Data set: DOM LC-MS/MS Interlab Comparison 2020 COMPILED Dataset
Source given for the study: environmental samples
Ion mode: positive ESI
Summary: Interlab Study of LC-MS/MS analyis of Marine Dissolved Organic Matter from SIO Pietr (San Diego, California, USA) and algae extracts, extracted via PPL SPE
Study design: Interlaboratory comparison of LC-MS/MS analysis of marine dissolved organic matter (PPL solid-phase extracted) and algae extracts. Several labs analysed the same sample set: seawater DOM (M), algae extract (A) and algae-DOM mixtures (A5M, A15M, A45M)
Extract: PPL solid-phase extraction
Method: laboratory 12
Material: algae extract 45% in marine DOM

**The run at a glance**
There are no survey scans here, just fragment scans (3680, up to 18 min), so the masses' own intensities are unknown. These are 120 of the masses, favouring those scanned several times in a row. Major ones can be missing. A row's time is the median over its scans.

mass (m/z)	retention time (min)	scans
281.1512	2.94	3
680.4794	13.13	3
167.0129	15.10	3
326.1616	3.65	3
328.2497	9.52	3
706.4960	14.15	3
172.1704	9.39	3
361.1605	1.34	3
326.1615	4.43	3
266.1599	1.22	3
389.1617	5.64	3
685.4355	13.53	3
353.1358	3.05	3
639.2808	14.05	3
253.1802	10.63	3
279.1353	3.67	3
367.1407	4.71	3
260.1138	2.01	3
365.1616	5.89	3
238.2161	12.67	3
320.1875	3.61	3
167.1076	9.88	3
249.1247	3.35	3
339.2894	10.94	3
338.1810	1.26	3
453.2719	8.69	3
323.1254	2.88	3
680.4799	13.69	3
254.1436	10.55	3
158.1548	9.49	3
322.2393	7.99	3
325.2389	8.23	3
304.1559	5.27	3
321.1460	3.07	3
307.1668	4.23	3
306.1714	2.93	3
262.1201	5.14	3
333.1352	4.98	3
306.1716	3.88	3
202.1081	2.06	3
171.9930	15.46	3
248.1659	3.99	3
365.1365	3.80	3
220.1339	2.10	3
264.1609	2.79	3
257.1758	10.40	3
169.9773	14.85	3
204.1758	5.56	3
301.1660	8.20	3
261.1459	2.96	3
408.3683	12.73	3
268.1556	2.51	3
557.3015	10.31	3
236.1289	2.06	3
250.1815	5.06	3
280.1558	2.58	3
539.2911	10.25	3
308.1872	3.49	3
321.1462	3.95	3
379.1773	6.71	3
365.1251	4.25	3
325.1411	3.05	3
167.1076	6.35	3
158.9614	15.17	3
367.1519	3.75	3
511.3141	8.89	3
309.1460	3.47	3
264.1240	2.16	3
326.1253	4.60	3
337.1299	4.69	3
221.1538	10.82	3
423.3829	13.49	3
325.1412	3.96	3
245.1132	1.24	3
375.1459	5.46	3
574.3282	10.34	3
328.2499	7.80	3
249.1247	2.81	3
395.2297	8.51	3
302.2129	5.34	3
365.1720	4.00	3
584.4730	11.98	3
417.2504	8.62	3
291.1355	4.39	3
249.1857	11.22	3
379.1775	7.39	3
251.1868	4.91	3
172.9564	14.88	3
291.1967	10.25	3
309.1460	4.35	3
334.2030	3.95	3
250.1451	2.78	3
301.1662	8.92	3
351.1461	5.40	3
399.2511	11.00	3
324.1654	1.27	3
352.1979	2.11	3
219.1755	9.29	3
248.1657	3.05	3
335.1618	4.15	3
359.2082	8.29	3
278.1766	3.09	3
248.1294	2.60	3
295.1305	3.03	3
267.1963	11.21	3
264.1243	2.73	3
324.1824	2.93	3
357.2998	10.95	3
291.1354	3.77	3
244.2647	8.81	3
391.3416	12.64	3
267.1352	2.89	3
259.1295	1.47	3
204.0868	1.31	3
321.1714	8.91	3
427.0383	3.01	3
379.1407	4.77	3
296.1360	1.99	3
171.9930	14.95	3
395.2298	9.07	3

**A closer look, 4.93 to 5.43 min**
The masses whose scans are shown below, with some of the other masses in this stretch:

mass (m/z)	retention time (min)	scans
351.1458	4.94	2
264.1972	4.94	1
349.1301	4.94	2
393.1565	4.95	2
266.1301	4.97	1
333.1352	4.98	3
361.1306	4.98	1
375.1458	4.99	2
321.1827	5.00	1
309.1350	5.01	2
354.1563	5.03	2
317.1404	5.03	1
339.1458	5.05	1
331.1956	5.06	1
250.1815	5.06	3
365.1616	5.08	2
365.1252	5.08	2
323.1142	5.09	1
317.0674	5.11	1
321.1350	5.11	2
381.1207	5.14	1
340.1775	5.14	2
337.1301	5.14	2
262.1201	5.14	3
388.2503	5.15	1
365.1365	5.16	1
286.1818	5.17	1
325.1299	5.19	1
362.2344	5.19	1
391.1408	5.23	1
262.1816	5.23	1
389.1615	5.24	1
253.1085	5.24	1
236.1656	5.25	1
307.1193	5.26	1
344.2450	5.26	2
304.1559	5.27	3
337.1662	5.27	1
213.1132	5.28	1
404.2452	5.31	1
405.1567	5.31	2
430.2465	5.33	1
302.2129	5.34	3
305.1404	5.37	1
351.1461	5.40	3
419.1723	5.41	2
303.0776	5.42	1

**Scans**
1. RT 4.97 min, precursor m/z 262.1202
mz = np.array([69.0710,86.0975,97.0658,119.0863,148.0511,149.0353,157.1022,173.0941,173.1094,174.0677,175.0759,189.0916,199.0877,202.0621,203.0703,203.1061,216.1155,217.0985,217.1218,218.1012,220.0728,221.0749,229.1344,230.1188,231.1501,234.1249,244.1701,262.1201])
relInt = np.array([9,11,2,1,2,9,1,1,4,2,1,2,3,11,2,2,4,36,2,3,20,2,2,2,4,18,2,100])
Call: C13H15N3O3, [M+H]+: Imazapyr or an isomer (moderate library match). CC(C)C1(C)N=C(c2ncccc2C(=O)O)NC1=O.
Peak assignments:
69.0710 = C5H9+
86.0975 = C5H12N+
97.0658 = C6H9O+
148.0511 = C7H6N3O+
149.0353 = C7H5N2O2+
173.1094 = C11H13N2+ (loss of C2H3NO3)
174.0677 = C9H8N3O+ (loss of C4H8O2)
199.0877 = C12H11N2O+ (loss of CH5NO2)
202.0621 = C10H8N3O2+ (loss of C3H8O)
216.1155 = C12H14N3O+ (loss of CH2O2)
217.0985 = C12H13N2O2+ (loss of CH3NO)
220.0728 = C10H10N3O3+ (loss of C3H6)
234.1249 = C12H16N3O2+ (loss of CO)
262.1201 = C13H16N3O3+ (precursor)

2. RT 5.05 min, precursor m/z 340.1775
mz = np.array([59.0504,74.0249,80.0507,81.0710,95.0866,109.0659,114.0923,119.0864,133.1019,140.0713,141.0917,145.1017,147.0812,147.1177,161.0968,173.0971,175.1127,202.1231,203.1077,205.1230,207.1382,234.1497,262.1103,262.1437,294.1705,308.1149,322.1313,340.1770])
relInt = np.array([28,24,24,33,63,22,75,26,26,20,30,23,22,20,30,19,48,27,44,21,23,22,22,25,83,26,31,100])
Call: Likely formula C17H25NO6 ([M+H]+, ion C17H26NO6+). Estimated probability 0.76. Likely class: Carboxylic acids and derivatives.
Peak assignments:
59.0504 = C3H7O+
74.0249 = C2H4NO2+
80.0507 = C5H6N+
81.0710 = C6H9+
95.0866 = C7H11+
109.0659 = C7H9O+
114.0923 = C6H12NO+
119.0864 = C9H11+
140.0713 = C7H10NO2+
141.0917 = C8H13O2+
145.1017 = C11H13+
147.0812 = C10H11O+
147.1177 = C11H15+
161.0968 = C11H13O+
173.0971 = C12H13O+
175.1127 = C12H15O+
202.1231 = C13H16NO+
203.1077 = C13H15O2+
205.1230 = C13H17O2+
207.1382 = C13H19O2+
234.1497 = C14H20NO2+
262.1103 = C14H16NO4+
294.1705 = C16H24NO4+ (loss of CH2O2)
340.1770 = C17H26NO6+ (precursor)

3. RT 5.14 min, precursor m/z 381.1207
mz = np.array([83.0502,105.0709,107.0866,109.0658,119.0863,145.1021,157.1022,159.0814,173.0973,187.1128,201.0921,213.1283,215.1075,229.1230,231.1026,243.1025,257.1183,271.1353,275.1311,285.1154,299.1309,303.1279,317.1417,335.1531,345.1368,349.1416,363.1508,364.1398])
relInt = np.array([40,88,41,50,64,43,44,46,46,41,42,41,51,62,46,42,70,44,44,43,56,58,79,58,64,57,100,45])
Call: Reads as calcium adduct ion (CaC15H26O7Na+). Estimated probability 0.52.

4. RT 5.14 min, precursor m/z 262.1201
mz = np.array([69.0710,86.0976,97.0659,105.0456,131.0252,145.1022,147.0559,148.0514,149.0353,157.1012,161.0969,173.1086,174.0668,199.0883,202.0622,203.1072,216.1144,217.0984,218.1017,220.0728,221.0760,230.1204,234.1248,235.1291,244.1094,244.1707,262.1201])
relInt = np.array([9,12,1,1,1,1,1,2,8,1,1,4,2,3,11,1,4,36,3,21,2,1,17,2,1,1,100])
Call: Putatively Imazapyr (C13H15N3O3, [M+H]+): CC(C)C1(C)N=C(c2ncccc2C(=O)O)NC1=O.
Peak assignments:
69.0710 = C5H9+
86.0976 = C5H12N+
97.0659 = C6H9O+
105.0456 = C6H5N2+
147.0559 = C8H7N2O+
148.0514 = C7H6N3O+
149.0353 = C7H5N2O2+
173.1086 = C11H13N2+ (loss of C2H3NO3)
174.0668 = C9H8N3O+ (loss of C4H8O2)
199.0883 = C12H11N2O+ (loss of CH5NO2)
202.0622 = C10H8N3O2+ (loss of C3H8O)
216.1144 = C12H14N3O+ (loss of CH2O2)
217.0984 = C12H13N2O2+ (loss of CH3NO)
220.0728 = C10H10N3O3+ (loss of C3H6)
234.1248 = C12H16N3O2+ (loss of CO)
244.1094 = C13H14N3O2+ (loss of H2O)
262.1201 = C13H16N3O3+ (precursor)

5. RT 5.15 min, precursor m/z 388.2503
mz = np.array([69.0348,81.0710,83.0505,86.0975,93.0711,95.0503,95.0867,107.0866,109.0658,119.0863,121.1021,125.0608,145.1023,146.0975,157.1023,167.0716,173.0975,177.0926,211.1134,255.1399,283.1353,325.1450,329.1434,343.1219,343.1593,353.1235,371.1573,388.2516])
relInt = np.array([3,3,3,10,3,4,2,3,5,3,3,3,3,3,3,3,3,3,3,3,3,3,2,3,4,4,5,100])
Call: Ion formula probably C23H34NO4+. A better scan would help confirm this. Estimated probability 0.83.
Possible structures for C23H30O4 [M+NH4]+ (probability):
19% Nestoron, C=C1CC2C3CCC4=CC(=O)CCC4C3CCC2(C)C1(OC(C)=O)C(C)=O
81% not listed
Peak assignments:
69.0348 = C4H5O+
81.0710 = C6H9+
83.0505 = C5H7O+
86.0975 = C5H12N+
93.0711 = C7H9+
95.0503 = C6H7O+
95.0867 = C7H11+
107.0866 = C8H11+
109.0658 = C7H9O+
119.0863 = C9H11+
125.0608 = C7H9O2+
145.1023 = C11H13+
146.0975 = C10H12N+
157.1023 = C12H13+
167.0716 = C9H11O3+
173.0975 = C12H13O+
177.0926 = C11H13O2+
211.1134 = C15H15O+
255.1399 = C17H19O2+
388.2516 = C23H34NO4+ (precursor)

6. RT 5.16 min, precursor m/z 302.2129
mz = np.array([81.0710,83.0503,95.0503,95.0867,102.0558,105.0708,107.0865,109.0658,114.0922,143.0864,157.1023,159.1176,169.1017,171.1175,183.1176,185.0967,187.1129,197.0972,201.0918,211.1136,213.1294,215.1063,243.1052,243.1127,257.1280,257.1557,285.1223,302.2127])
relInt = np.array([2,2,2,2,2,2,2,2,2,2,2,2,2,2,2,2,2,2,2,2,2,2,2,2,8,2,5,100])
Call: Ion formula probably C19H28NO2+. Estimated probability 0.89.
Peak assignments:
81.0710 = C6H9+
83.0503 = C5H7O+
95.0503 = C6H7O+
95.0867 = C7H11+
102.0558 = C4H8NO2+
105.0708 = C8H9+
107.0865 = C8H11+
109.0658 = C7H9O+
114.0922 = C6H12NO+
143.0864 = C11H11+
157.1023 = C12H13+
159.1176 = C12H15+
169.1017 = C13H13+
171.1175 = C13H15+
183.1176 = C14H15+
185.0967 = C13H13O+
187.1129 = C13H15O+
201.0918 = C13H13O2+
213.1294 = C15H17O+ (loss of C4H11NO)
257.1557 = C17H21O2+ (loss of C2H7N)
302.2127 = C19H28NO2+ (precursor)

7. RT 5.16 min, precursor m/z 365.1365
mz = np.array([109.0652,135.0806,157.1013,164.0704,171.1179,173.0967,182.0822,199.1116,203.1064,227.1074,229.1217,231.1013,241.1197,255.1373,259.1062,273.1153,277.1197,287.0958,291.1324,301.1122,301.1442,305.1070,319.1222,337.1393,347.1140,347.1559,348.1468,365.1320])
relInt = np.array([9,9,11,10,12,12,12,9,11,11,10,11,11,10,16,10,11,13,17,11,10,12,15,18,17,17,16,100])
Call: Reads as calcium adduct ion (CaC14H26N2O5Na+). Estimated probability 0.54.

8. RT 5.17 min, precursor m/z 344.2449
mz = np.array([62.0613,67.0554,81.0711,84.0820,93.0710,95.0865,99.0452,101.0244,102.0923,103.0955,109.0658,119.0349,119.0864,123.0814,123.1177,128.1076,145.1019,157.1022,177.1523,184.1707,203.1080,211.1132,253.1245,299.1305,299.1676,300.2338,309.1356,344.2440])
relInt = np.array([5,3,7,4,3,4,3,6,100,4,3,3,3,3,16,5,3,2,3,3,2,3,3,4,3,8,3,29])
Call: Likely formula C18H33NO5 ([M+H]+, ion C18H34NO5+). Estimated probability 0.81.
Peak assignments:
62.0613 = C2H8NO+
81.0711 = C6H9+
95.0865 = C7H11+
101.0244 = C4H5O3+
102.0923 = C5H12NO+
123.1177 = C9H15+
128.1076 = C7H14NO+
344.2440 = C18H34NO5+ (precursor)

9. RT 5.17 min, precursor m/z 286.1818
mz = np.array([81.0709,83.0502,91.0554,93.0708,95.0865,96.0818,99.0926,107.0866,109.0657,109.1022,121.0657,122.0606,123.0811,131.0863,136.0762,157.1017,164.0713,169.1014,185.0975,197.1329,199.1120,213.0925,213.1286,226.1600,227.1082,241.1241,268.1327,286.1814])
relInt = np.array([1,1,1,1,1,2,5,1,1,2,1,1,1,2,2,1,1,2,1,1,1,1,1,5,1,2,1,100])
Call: The ion is C18H24NO2+. A better scan would help confirm this. Estimated probability 0.93.
Peak assignments:
81.0709 = C6H9+
83.0502 = C5H7O+
91.0554 = C7H7+
93.0708 = C7H9+
95.0865 = C7H11+
96.0818 = C6H10N+
107.0866 = C8H11+
109.0657 = C7H9O+
109.1022 = C8H13+
121.0657 = C8H9O+
122.0606 = C7H8NO+
131.0863 = C10H11+
136.0762 = C8H10NO+
157.1017 = C12H13+
164.0713 = C9H10NO2+
169.1014 = C13H13+
185.0975 = C13H13O+
197.1329 = C15H17+ (loss of C3H7NO2)
199.1120 = C14H15O+ (loss of C4H9NO)
213.0925 = C14H13O2+ (loss of C4H11N)
213.1286 = C15H17O+ (loss of C3H7NO)
226.1600 = C16H20N+ (loss of C2H4O2)
227.1082 = C15H15O2+ (loss of C3H9N)
241.1241 = C16H17O2+ (loss of C2H7N)
286.1814 = C18H24NO2+ (precursor)

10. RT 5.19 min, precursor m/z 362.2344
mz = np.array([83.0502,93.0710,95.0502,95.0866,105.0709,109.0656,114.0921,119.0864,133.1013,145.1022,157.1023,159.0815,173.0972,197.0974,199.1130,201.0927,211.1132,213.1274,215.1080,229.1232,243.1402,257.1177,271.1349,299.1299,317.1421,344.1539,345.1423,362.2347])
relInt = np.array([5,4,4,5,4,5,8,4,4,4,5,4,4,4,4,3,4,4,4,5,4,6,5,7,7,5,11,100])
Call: Ion formula probably C21H32NO4+. Estimated probability 0.84.
Peak assignments:
83.0502 = C5H7O+
93.0710 = C7H9+
95.0502 = C6H7O+
95.0866 = C7H11+
105.0709 = C8H9+
109.0656 = C7H9O+
114.0921 = C6H12NO+
119.0864 = C9H11+
145.1022 = C11H13+
157.1023 = C12H13+
159.0815 = C11H11O+
173.0972 = C12H13O+
197.0974 = C14H13O+
199.1130 = C14H15O+
201.0927 = C13H13O2+
213.1274 = C15H17O+
215.1080 = C14H15O2+
229.1232 = C15H17O2+
243.1402 = C16H19O2+
362.2347 = C21H32NO4+ (precursor)

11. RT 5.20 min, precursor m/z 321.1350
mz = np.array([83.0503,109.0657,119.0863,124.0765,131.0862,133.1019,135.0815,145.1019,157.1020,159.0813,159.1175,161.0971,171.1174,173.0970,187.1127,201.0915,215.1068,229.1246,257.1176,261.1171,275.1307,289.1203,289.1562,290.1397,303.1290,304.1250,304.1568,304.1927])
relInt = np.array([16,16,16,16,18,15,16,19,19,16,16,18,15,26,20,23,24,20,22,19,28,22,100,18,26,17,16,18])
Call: Mass differences fit CH2O2 to 275.1307, CH2O2 + H2O to 257.1176, C6H10O5 to 159.0813, C6H8O6 to 145.1019. Low-mass fragments fit 171.1174 C13H15+, 159.1175 C12H15+, 157.1020 C12H13+, 145.1019 C11H13+, 131.0862 C10H11+, 124.0765 C7H10NO+, 119.0863 C9H11+, 109.0657 C7H9O+, 83.0503 C5H7O+.

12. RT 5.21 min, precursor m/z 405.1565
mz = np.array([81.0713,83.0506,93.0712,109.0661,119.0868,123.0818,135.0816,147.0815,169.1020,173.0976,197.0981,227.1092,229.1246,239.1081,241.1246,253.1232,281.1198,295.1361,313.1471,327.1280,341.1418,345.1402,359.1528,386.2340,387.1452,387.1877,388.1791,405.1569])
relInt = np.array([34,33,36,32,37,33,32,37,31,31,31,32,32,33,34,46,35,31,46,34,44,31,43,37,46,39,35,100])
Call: The ion is C21H25O8+. Estimated probability 0.96.
Peak assignments:
81.0713 = C6H9+
83.0506 = C5H7O+
93.0712 = C7H9+
109.0661 = C7H9O+
119.0868 = C9H11+
147.0815 = C10H11O+
169.1020 = C13H13+
173.0976 = C12H13O+
197.0981 = C14H13O+
227.1092 = C15H15O2+
229.1246 = C15H17O2+
239.1081 = C16H15O2+
241.1246 = C16H17O2+
253.1232 = C17H17O2+
281.1198 = C18H17O3+
295.1361 = C19H19O3+
313.1471 = C19H21O4+ (loss of C2H4O4)
341.1418 = C20H21O5+ (loss of CH2O2 + H2O)
359.1528 = C20H23O6+ (loss of CH2O2)
387.1452 = C21H23O7+ (loss of H2O)
405.1569 = C21H25O8+ (precursor)

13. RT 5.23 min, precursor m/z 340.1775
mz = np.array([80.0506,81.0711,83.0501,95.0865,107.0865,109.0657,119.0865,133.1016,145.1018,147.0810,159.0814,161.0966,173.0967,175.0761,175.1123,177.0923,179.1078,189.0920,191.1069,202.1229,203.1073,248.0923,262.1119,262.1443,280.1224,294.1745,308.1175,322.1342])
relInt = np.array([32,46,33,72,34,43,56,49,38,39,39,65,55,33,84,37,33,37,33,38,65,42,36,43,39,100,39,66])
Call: Likely formula C17H25NO6 ([M+H]+, ion C17H26NO6+). Estimated probability 0.84.
Peak assignments:
80.0506 = C5H6N+
81.0711 = C6H9+
83.0501 = C5H7O+
95.0865 = C7H11+
107.0865 = C8H11+
109.0657 = C7H9O+
119.0865 = C9H11+
145.1018 = C11H13+
147.0810 = C10H11O+
159.0814 = C11H11O+
161.0966 = C11H13O+
173.0967 = C12H13O+
175.0761 = C11H11O2+
175.1123 = C12H15O+
177.0923 = C11H13O2+
179.1078 = C11H15O2+
189.0920 = C12H13O2+
191.1069 = C12H15O2+
202.1229 = C13H16NO+
203.1073 = C13H15O2+
262.1443 = C15H20NO3+ (loss of C2H6O3)

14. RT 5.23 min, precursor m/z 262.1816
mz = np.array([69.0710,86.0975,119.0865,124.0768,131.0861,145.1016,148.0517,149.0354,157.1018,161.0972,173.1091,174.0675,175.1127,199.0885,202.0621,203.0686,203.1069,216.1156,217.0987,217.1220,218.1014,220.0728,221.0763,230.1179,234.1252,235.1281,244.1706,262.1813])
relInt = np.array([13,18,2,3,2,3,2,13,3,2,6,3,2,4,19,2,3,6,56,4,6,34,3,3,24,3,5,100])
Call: Ion formula probably C16H24NO2+.

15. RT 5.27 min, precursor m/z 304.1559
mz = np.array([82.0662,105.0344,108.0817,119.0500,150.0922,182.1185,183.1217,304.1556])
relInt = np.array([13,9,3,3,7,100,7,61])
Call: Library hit: Cocaine; C17H21NO4; [M+H]+; COC(=O)C1C(OC(=O)c2ccccc2)CC2CCC1N2C. Class: Benzenoids / Benzene and substituted derivatives.
Peak assignments:
82.0662 = C5H8N+
105.0344 = C7H5O+ benzoyl
108.0817 = C7H10N+
119.0500 = C8H7O+
150.0922 = C9H12NO+
182.1185 = C10H16NO2+
304.1556 = C17H22NO4+ (precursor)

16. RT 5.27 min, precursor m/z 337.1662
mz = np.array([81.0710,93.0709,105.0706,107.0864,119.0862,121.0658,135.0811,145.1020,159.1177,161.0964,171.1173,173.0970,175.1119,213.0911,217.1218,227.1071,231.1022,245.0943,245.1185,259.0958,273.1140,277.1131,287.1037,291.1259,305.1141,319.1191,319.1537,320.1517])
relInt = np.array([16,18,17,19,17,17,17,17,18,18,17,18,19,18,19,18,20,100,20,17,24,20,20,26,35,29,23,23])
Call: Likely formula C18H24O6 ([M+H]+, ion C18H25O6+). Estimated probability 0.93.
Peak assignments:
81.0710 = C6H9+
93.0709 = C7H9+
105.0706 = C8H9+
107.0864 = C8H11+
119.0862 = C9H11+
121.0658 = C8H9O+
145.1020 = C11H13+
159.1177 = C12H15+
161.0964 = C11H13O+
171.1173 = C13H15+
173.0970 = C12H13O+
175.1119 = C12H15O+
227.1071 = C15H15O2+
231.1022 = C14H15O3+
245.1185 = C15H17O3+ (loss of C3H8O3)
273.1140 = C16H17O4+
291.1259 = C16H19O5+ (loss of C2H6O)

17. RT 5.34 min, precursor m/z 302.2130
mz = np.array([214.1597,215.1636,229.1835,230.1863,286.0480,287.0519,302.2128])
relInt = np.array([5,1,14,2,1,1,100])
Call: The ion is C19H28NO2+. Estimated probability 0.96.
Peak assignments:
214.1597 = C15H20N+ (loss of C4H8O2)
229.1835 = C16H23N+•
302.2128 = C19H28NO2+ (precursor)

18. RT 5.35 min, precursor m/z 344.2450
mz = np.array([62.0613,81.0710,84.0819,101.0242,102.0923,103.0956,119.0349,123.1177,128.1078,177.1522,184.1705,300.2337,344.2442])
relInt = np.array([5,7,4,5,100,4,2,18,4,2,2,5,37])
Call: Likely formula C18H33NO5 ([M+H]+, ion C18H34NO5+). Estimated probability 0.82.
Peak assignments:
62.0613 = C2H8NO+
81.0710 = C6H9+
84.0819 = C5H10N+
101.0242 = C4H5O3+
102.0923 = C5H12NO+
123.1177 = C9H15+
128.1078 = C7H14NO+
344.2442 = C18H34NO5+ (precursor)

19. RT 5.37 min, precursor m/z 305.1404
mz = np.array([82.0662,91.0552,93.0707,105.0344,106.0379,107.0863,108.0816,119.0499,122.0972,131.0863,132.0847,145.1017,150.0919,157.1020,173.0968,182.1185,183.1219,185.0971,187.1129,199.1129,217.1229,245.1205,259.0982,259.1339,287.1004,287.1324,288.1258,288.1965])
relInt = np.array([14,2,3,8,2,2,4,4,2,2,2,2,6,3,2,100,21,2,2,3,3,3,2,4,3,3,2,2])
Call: Likely formula C17H20O5 ([M+H]+, ion C17H21O5+). Some main peaks are unassigned, so the spectrum may be mixed.

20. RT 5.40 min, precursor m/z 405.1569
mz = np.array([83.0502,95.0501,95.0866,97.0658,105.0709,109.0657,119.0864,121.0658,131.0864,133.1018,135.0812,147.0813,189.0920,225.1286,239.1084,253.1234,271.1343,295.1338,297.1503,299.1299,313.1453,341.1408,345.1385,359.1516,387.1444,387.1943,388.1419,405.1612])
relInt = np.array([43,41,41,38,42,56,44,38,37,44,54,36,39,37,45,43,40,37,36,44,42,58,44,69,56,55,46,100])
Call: Likely formula C21H24O8 ([M+H]+, ion C21H25O8+). Estimated probability 0.86.
Peak assignments:
83.0502 = C5H7O+
95.0501 = C6H7O+
95.0866 = C7H11+
97.0658 = C6H9O+
105.0709 = C8H9+
109.0657 = C7H9O+
119.0864 = C9H11+
121.0658 = C8H9O+
131.0864 = C10H11+
147.0813 = C10H11O+
189.0920 = C12H13O2+
225.1286 = C16H17O+
239.1084 = C16H15O2+
253.1234 = C17H17O2+
271.1343 = C17H19O3+
295.1338 = C19H19O3+
297.1503 = C19H21O3+
299.1299 = C18H19O4+
313.1453 = C19H21O4+ (loss of C2H4O4)
341.1408 = C20H21O5+ (loss of CH2O2 + H2O)
359.1516 = C20H23O6+ (loss of CH2O2)
387.1444 = C21H23O7+ (loss of H2O)
405.1612 = C21H25O8+ (precursor)

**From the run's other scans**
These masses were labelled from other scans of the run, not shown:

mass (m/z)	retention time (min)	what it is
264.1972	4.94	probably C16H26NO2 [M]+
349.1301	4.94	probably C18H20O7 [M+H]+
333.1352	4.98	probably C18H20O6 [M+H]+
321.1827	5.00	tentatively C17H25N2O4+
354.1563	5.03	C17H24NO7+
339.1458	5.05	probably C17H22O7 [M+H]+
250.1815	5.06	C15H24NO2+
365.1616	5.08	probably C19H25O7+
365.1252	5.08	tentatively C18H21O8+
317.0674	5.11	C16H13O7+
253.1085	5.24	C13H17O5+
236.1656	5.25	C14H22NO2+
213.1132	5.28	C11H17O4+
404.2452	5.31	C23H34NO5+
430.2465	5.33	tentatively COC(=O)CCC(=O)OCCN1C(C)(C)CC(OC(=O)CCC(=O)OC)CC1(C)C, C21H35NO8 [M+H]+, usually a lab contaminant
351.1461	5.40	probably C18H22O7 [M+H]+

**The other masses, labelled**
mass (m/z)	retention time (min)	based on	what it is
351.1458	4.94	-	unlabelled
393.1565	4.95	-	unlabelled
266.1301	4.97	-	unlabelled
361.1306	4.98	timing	probably [M+Na]+ of the molecule that gives 339.1458 (C17H22O7)
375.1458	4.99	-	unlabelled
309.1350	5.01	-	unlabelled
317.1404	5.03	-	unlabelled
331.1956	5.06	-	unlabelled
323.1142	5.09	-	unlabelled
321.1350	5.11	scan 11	unlabelled
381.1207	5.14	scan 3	probably a calcium adduct ion
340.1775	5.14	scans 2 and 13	probably C17H25NO6 [M+H]+
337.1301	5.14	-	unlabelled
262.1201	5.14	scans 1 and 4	putatively Imazapyr, C13H15N3O3 [M+H]+
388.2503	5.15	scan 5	tentatively C23H34NO4+
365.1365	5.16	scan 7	probably a calcium adduct ion
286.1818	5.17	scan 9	probably C18H24NO2+
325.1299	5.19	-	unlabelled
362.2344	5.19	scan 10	tentatively C21H32NO4+
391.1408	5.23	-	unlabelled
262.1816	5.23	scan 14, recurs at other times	tentatively C16H24NO2+ (perhaps background, or a peak's tail)
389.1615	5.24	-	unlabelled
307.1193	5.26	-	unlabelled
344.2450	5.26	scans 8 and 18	probably C18H33NO5 [M+H]+
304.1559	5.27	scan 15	putatively Cocaine, C17H21NO4 [M+H]+
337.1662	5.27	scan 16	probably C18H24O6 [M+H]+
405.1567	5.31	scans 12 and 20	probably C21H24O8 [M+H]+
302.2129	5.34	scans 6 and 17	tentatively C19H28NO2+
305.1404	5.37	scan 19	probably C17H20O5 [M+H]+ (the spectrum may be mixed)
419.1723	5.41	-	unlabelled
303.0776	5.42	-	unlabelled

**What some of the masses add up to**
- At 5.05 min, 2 masses probably come from one molecule, C17H22O7: 339.1458 [M+H]+ and 361.1306 [M+Na]+.